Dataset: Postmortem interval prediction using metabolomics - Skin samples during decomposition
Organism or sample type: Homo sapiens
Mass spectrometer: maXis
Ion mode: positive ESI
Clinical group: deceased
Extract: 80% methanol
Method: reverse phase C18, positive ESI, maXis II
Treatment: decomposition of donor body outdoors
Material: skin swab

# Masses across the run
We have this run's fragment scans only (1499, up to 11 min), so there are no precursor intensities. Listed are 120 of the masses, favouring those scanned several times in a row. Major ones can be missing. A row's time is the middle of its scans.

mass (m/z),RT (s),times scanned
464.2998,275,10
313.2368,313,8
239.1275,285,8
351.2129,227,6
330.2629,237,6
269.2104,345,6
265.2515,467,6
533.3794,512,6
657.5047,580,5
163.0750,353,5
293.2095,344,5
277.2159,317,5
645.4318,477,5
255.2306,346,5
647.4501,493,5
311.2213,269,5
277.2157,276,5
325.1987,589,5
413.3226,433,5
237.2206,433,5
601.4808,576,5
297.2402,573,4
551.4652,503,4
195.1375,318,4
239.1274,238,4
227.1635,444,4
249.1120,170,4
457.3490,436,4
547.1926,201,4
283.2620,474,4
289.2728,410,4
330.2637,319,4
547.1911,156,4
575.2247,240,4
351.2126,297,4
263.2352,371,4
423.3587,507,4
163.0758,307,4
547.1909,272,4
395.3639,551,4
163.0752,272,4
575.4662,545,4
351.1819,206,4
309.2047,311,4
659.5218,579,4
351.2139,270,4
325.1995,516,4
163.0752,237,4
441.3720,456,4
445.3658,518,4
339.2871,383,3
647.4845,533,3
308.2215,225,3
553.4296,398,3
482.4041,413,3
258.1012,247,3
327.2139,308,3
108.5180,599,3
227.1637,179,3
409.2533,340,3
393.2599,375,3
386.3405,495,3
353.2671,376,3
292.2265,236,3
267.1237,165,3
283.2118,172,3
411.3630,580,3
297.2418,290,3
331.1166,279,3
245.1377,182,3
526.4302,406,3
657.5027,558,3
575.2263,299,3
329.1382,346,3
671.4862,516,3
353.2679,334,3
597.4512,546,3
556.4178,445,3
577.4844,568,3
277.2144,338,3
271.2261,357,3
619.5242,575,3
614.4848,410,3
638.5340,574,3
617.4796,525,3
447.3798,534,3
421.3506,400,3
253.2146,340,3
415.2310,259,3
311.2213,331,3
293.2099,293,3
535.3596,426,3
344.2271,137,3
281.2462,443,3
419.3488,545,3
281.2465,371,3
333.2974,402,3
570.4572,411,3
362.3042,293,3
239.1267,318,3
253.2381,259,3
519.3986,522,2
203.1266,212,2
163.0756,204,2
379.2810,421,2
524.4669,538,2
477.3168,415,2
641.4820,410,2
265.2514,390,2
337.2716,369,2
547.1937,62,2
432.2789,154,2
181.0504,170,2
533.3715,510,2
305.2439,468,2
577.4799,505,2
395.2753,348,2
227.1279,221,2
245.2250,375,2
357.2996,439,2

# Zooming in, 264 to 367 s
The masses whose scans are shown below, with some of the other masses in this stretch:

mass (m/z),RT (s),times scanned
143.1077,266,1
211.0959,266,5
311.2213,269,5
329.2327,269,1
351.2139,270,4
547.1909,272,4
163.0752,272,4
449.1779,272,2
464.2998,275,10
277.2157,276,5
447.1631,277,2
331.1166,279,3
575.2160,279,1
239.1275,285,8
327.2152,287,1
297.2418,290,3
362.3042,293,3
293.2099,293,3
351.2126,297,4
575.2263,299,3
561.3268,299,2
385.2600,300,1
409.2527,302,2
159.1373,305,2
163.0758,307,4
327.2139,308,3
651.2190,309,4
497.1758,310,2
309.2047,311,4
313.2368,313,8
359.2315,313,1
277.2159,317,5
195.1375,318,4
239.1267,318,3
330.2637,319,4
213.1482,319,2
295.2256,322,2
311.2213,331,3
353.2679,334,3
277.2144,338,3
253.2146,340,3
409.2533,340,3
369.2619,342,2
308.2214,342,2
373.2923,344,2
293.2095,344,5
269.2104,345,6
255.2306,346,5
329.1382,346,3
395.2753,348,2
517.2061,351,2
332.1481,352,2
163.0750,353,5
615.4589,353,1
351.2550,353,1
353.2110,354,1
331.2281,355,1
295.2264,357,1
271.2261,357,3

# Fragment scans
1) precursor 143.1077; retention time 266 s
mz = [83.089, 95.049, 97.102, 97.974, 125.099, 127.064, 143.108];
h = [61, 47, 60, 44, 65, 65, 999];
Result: Ion formula probably C8H15O2+.

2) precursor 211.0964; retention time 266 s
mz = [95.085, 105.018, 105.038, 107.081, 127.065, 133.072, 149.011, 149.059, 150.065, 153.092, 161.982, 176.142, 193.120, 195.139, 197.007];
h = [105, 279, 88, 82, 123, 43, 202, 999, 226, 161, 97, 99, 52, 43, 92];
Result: [M+H]+ of C11H14O4, probably 2-(2-Hydroxyethoxy)ethyl benzoate, O=C(OCCOCCO)c1ccccc1. Likely class: Benzene and substituted derivatives. This scan alone may not settle the call.
Chance of each structure for C11H14O4 [M+H]+:
  2-(2-Hydroxyethoxy)ethyl benzoate, O=C(OCCOCCO)c1ccccc1, p=76%
  other, p=24%
Assigned peaks:
  95.085 C7H11+ (C4H4O4 lost)
  105.018 C3H5O4+ (C8H10 lost)
  149.059 C9H9O2+ (piece *CCOC(=O)c1ccccc1)
  153.092 C9H13O2+ (C2H2O2 lost)

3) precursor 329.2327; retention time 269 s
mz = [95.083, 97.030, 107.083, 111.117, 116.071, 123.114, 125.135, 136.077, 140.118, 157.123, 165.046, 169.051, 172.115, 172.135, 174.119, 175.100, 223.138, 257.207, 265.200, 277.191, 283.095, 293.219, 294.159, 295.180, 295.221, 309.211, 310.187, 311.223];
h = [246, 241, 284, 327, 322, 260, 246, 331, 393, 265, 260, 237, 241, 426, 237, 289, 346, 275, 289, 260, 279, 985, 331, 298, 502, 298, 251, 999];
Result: Ion formula probably C18H33O5+. This scan alone may not settle the call. Much of the strong signal is not assigned to this ion.

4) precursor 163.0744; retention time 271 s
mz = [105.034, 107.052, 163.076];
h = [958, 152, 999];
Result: Ion formula C10H11O2+; adduct and structure open. This scan alone may not settle the call.
Chance of each structure:
  Allyl benzoate, C=CCOC(=O)c1ccccc1 as [M+H]+, p=14%
  Benzoylacetone, CC(=O)CC(=O)c1ccccc1 as [M+H]+, p=6%
  2-phenyl-1,3-dioxan-2-ol, OC1(c2ccccc2)OCCCO1 as [M+H-H2O]+, p=3%
  other, p=77%
Assigned peaks:
  105.034 C7H5O+ (C3H6O lost)
  163.076 C10H11O2+ (precursor)

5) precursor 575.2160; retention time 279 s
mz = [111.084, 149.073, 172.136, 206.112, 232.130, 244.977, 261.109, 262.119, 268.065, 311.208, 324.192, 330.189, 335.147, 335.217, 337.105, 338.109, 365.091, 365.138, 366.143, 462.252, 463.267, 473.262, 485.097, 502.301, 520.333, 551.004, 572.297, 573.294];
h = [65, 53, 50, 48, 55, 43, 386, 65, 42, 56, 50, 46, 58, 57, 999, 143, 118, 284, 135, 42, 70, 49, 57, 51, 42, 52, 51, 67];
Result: Tentative formulas, best first: C26H41O10P2+, score 0.11.

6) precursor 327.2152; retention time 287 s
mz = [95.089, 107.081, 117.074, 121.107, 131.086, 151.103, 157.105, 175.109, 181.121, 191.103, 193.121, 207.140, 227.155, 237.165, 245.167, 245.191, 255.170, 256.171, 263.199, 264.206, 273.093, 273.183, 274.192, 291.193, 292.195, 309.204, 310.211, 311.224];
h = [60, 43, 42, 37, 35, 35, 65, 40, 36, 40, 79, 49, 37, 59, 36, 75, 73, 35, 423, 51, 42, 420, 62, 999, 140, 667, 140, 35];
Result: Ion formula C18H31O5+; adduct and structure open.
Assigned peaks:
  193.121 C12H17O2+ (C6H14O3 lost)
  207.140 C13H19O2+ (C5H12O3 lost)
  237.165 C18H21+
  245.191 C17H25O+
  263.199 C17H27O2+ (CH2O2 + H2O lost)
  273.183 C18H25O2+ (3 H2O lost)
  291.193 C18H27O3+ (2 H2O lost)
  309.204 C18H29O4+ (H2O lost)

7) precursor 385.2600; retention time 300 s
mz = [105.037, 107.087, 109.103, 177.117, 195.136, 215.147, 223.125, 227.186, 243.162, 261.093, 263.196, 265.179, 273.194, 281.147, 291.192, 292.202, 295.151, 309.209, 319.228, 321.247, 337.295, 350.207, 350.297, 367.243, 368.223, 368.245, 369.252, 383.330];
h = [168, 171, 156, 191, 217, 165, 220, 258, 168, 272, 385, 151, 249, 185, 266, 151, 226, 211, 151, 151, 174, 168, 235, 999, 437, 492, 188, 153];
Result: Precursor loses CH2O2 + H2O to 321.247. Low-mass fragments fit 109.103 C8H13+, 107.087 C8H11+.

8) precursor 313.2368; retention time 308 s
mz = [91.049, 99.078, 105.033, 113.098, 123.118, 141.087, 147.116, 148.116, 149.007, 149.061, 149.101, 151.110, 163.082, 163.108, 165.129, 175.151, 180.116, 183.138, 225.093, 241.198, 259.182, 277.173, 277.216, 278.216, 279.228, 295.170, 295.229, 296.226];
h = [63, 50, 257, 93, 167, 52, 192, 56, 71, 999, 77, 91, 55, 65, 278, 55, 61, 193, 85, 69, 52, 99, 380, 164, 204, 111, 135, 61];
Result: Ion formula C18H33O4+; adduct and structure open.
Assigned peaks:
  105.033 C7H5O+
  123.118 C9H15+ (C9H18O4 lost)
  147.116 C11H15+
  149.061 C9H9O2+
  165.129 C11H17O+ (C7H16O3 lost)
  183.138 C11H19O2+ (C7H14O2 lost)
  241.198 C18H25+
  277.216 C18H29O2+ (2 H2O lost)
  295.229 C18H31O3+ (H2O lost)

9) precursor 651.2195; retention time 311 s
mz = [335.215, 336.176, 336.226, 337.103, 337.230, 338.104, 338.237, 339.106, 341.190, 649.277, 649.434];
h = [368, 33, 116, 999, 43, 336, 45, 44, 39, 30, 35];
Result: Ion formula C36H36NaO10+; adduct and structure open.

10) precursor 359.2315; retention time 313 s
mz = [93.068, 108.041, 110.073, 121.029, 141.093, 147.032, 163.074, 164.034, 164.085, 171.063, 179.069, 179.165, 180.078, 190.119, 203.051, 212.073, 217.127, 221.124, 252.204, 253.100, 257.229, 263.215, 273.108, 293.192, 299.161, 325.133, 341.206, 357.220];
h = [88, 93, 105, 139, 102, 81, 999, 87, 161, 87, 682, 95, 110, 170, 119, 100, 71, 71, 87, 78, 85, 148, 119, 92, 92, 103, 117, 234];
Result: Tentative formulas, best first: C21H31N2O3+, score 0.29.

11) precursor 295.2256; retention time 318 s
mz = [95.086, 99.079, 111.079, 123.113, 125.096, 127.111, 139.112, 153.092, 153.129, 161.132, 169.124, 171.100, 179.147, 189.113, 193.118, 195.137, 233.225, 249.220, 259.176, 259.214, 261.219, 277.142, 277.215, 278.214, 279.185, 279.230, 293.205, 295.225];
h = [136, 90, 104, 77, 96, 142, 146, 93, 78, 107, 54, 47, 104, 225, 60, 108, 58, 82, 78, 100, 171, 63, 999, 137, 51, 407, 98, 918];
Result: Ion formula C18H31O3+; adduct and structure open.
Assigned peaks:
  95.086 C7H11+
  111.079 C7H11O+ (C11H20O2 lost)
  125.096 C8H13O+ (C10H18O2 lost)
  127.111 C8H15O+ (C10H16O2 lost)
  139.112 C9H15O+ (C9H16O2 lost)
  153.092 C9H13O2+ (C9H18O lost)
  153.129 C10H17O+ (C8H14O2 lost)
  161.132 C12H17+ (C6H14O3 lost)
  169.124 C10H17O2+ (C8H14O lost)
  171.100 C9H15O3+ (C9H16 lost)
  195.137 C12H19O2+ (C6H12O lost)
  233.225 C17H29+ (CH2O3 lost)
  249.220 C17H29O+ (CH2O2 lost)
  277.215 C18H29O2+ (H2O lost)
  295.225 C18H31O3+ (precursor)

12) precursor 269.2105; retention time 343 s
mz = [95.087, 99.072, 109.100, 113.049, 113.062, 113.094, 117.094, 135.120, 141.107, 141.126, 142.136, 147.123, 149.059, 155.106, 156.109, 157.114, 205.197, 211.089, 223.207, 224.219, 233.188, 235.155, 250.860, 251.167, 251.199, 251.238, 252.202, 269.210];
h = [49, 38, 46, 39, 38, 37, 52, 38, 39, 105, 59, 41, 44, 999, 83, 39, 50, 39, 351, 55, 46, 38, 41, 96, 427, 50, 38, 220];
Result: Ion formula C16H29O3+; adduct and structure open.
Assigned peaks:
  95.087 C7H11+ (C9H18O3 lost)
  109.100 C8H13+ (C8H16O3 lost)
  141.126 C9H17O+ (C7H12O2 lost)
  155.106 C9H15O2+ (C7H14O lost)
  205.197 C15H25+ (CH2O2 + H2O lost)
  223.207 C15H27O+ (CH2O2 lost)
  233.188 C16H25O+ (2 H2O lost)
  251.199 C16H27O2+ (H2O lost)
  269.210 C16H29O3+ (precursor)

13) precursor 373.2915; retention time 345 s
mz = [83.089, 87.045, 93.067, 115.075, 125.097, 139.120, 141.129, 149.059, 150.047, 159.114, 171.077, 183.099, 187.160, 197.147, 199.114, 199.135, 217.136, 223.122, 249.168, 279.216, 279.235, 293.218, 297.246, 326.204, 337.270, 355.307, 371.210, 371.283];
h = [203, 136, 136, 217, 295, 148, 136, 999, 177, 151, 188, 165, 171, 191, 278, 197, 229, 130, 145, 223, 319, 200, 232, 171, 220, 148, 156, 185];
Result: Precursor loses 2 H2O to 337.270. Low-mass fragments fit 87.045 C4H7O2+.

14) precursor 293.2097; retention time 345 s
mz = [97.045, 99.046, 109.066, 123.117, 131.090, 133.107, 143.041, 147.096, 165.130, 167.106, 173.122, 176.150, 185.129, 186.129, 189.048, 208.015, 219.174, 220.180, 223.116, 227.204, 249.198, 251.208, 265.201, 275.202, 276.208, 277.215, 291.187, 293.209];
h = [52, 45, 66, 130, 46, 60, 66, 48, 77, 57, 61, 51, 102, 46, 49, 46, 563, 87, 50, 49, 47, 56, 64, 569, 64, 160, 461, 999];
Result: Ion formula C18H29O3+; adduct and structure open.
Assigned peaks:
  109.066 C7H9O+ (C11H20O2 lost)
  123.117 C9H15+ (C9H14O3 lost)
  167.106 C10H15O2+ (C8H14O lost)
  219.174 C15H23O+ (C3H6O2 lost)
  275.202 C18H27O2+ (H2O lost)
  293.209 C18H29O3+ (precursor)

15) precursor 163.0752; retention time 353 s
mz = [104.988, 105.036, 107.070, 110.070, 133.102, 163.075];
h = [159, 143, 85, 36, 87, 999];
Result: Ion formula C10H11O2+; adduct and structure open. This scan alone may not settle the call.

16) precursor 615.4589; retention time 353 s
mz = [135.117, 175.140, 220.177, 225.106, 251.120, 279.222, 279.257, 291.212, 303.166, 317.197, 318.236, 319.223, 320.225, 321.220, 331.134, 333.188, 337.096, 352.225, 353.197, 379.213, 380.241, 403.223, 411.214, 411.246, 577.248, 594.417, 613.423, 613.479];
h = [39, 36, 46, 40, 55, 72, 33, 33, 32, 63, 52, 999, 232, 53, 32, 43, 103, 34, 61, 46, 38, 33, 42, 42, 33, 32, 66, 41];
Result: Ion formula C36H64NaO6+; adduct and structure open. This scan alone may not settle the call.
Assigned peaks:
  317.197 C16H29O6+
  319.223 C18H32NaO3+

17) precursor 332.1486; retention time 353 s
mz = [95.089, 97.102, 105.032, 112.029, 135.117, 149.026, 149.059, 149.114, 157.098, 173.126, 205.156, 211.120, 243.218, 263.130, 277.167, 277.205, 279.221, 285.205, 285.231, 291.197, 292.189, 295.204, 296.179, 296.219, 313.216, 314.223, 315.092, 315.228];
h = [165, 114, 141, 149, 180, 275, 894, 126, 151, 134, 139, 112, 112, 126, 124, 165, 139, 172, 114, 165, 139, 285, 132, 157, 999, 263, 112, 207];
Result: Ion formula probably C18H22NO5+. This scan alone may not settle the call. Much of the strong signal is not assigned to this ion.

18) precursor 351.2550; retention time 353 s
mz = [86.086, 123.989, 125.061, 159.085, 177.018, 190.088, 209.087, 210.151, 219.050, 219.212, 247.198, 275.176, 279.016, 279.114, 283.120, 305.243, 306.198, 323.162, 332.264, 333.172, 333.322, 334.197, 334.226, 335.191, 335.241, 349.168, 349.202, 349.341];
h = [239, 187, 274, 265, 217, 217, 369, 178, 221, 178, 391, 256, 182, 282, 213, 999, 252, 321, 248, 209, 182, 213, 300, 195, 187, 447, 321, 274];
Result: Ion formula probably C21H35O4+. This scan alone may not settle the call. Much of the strong signal is not assigned to this ion.

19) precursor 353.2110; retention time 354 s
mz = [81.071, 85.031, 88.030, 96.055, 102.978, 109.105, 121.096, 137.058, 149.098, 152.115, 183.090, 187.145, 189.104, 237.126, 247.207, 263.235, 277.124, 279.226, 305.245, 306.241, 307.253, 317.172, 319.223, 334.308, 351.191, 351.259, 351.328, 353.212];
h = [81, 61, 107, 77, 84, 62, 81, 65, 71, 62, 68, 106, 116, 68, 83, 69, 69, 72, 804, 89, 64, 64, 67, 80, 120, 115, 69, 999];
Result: Ion formula probably C21H30NaO3+. This ion alone may not settle the call.

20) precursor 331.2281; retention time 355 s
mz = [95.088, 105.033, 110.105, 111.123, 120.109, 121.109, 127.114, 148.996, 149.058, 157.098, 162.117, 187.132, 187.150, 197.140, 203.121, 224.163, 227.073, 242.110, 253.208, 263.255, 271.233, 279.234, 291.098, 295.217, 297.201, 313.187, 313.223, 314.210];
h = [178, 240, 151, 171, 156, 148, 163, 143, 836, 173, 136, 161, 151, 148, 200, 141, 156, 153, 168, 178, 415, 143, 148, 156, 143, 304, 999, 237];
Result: Ion formula probably C21H31O3+. This scan alone may not settle the call. Much of the strong signal is not assigned to this ion.

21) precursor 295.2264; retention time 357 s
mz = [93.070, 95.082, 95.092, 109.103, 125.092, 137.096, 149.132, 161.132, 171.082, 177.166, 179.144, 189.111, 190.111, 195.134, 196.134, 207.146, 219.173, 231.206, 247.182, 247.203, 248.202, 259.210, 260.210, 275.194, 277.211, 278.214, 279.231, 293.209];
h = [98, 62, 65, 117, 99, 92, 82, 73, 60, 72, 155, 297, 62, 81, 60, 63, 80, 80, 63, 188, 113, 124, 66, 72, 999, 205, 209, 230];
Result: Ion formula C18H31O3+; adduct and structure open. Much of the strong signal is not assigned to this ion.

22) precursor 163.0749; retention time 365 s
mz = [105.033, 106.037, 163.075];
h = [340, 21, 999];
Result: Ion formula C10H11O2+; adduct and structure open.
Chance of each structure:
  Allyl benzoate, C=CCOC(=O)c1ccccc1 as [M+H]+, p=38%
  Benzoylacetone, CC(=O)CC(=O)c1ccccc1 as [M+H]+, p=11%
  3-hydroxypropyl benzoate, O=C(OCCCO)c1ccccc1 as [M+H-H2O]+, p=6%
  other, p=45%
Assigned peaks:
  105.033 C7H5O+ (C3H6O lost)
  163.075 C10H11O2+ (precursor)

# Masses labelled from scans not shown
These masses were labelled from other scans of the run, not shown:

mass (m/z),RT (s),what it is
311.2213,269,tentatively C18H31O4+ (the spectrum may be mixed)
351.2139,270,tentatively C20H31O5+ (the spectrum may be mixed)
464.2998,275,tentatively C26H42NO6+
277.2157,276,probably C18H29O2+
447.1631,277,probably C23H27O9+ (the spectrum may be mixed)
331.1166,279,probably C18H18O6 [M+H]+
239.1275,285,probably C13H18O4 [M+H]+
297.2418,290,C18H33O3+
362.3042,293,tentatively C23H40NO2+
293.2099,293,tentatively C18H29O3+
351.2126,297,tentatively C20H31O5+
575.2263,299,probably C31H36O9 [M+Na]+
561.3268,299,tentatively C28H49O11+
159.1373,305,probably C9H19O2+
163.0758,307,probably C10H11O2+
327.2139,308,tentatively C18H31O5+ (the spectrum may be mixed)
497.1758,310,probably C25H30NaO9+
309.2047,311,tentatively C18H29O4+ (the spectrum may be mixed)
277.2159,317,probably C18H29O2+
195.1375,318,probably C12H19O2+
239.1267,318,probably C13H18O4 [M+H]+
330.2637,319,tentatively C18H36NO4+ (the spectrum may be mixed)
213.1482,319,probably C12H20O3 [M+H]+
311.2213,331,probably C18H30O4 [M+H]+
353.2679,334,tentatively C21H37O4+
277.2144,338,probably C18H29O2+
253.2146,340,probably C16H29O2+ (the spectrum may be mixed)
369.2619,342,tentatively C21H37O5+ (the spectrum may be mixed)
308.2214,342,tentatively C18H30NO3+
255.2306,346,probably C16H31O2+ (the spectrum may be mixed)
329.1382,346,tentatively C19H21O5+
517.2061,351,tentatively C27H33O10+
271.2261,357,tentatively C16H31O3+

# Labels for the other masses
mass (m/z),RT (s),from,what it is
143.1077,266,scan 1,tentatively C8H15O2+
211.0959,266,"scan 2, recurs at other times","likely 2-(2-Hydroxyethoxy)ethyl benzoate, C11H14O4 [M+H]+, usually a lab contaminant (perhaps background, or a peak's tail)"
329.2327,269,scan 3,tentatively C18H33O5+ (the spectrum may be mixed)
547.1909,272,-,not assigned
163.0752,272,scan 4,probably C10H11O2+
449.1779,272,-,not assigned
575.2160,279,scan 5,not assigned
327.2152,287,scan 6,C18H31O5+
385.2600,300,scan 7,not assigned
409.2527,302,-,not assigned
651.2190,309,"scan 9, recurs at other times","C36H36NaO10+ (perhaps background, or a peak's tail)"
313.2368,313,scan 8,C18H33O4+
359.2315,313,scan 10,not assigned
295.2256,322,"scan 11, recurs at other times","C18H31O3+ (perhaps background, or a peak's tail)"
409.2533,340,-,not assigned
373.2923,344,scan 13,not assigned
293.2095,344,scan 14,C18H29O3+
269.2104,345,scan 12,C16H29O3+
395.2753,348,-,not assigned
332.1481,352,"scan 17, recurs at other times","tentatively C18H22NO5+ (the spectrum may be mixed) (perhaps background, or a peak's tail)"
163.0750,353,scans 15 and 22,probably C10H11O2+
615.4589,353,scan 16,probably C36H64NaO6+
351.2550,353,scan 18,tentatively C21H35O4+ (the spectrum may be mixed)
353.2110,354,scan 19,tentatively C21H30NaO3+
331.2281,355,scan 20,tentatively C21H31O3+ (the spectrum may be mixed)
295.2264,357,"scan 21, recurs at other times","probably C18H31O3+ (the spectrum may be mixed) (perhaps background, or a peak's tail)"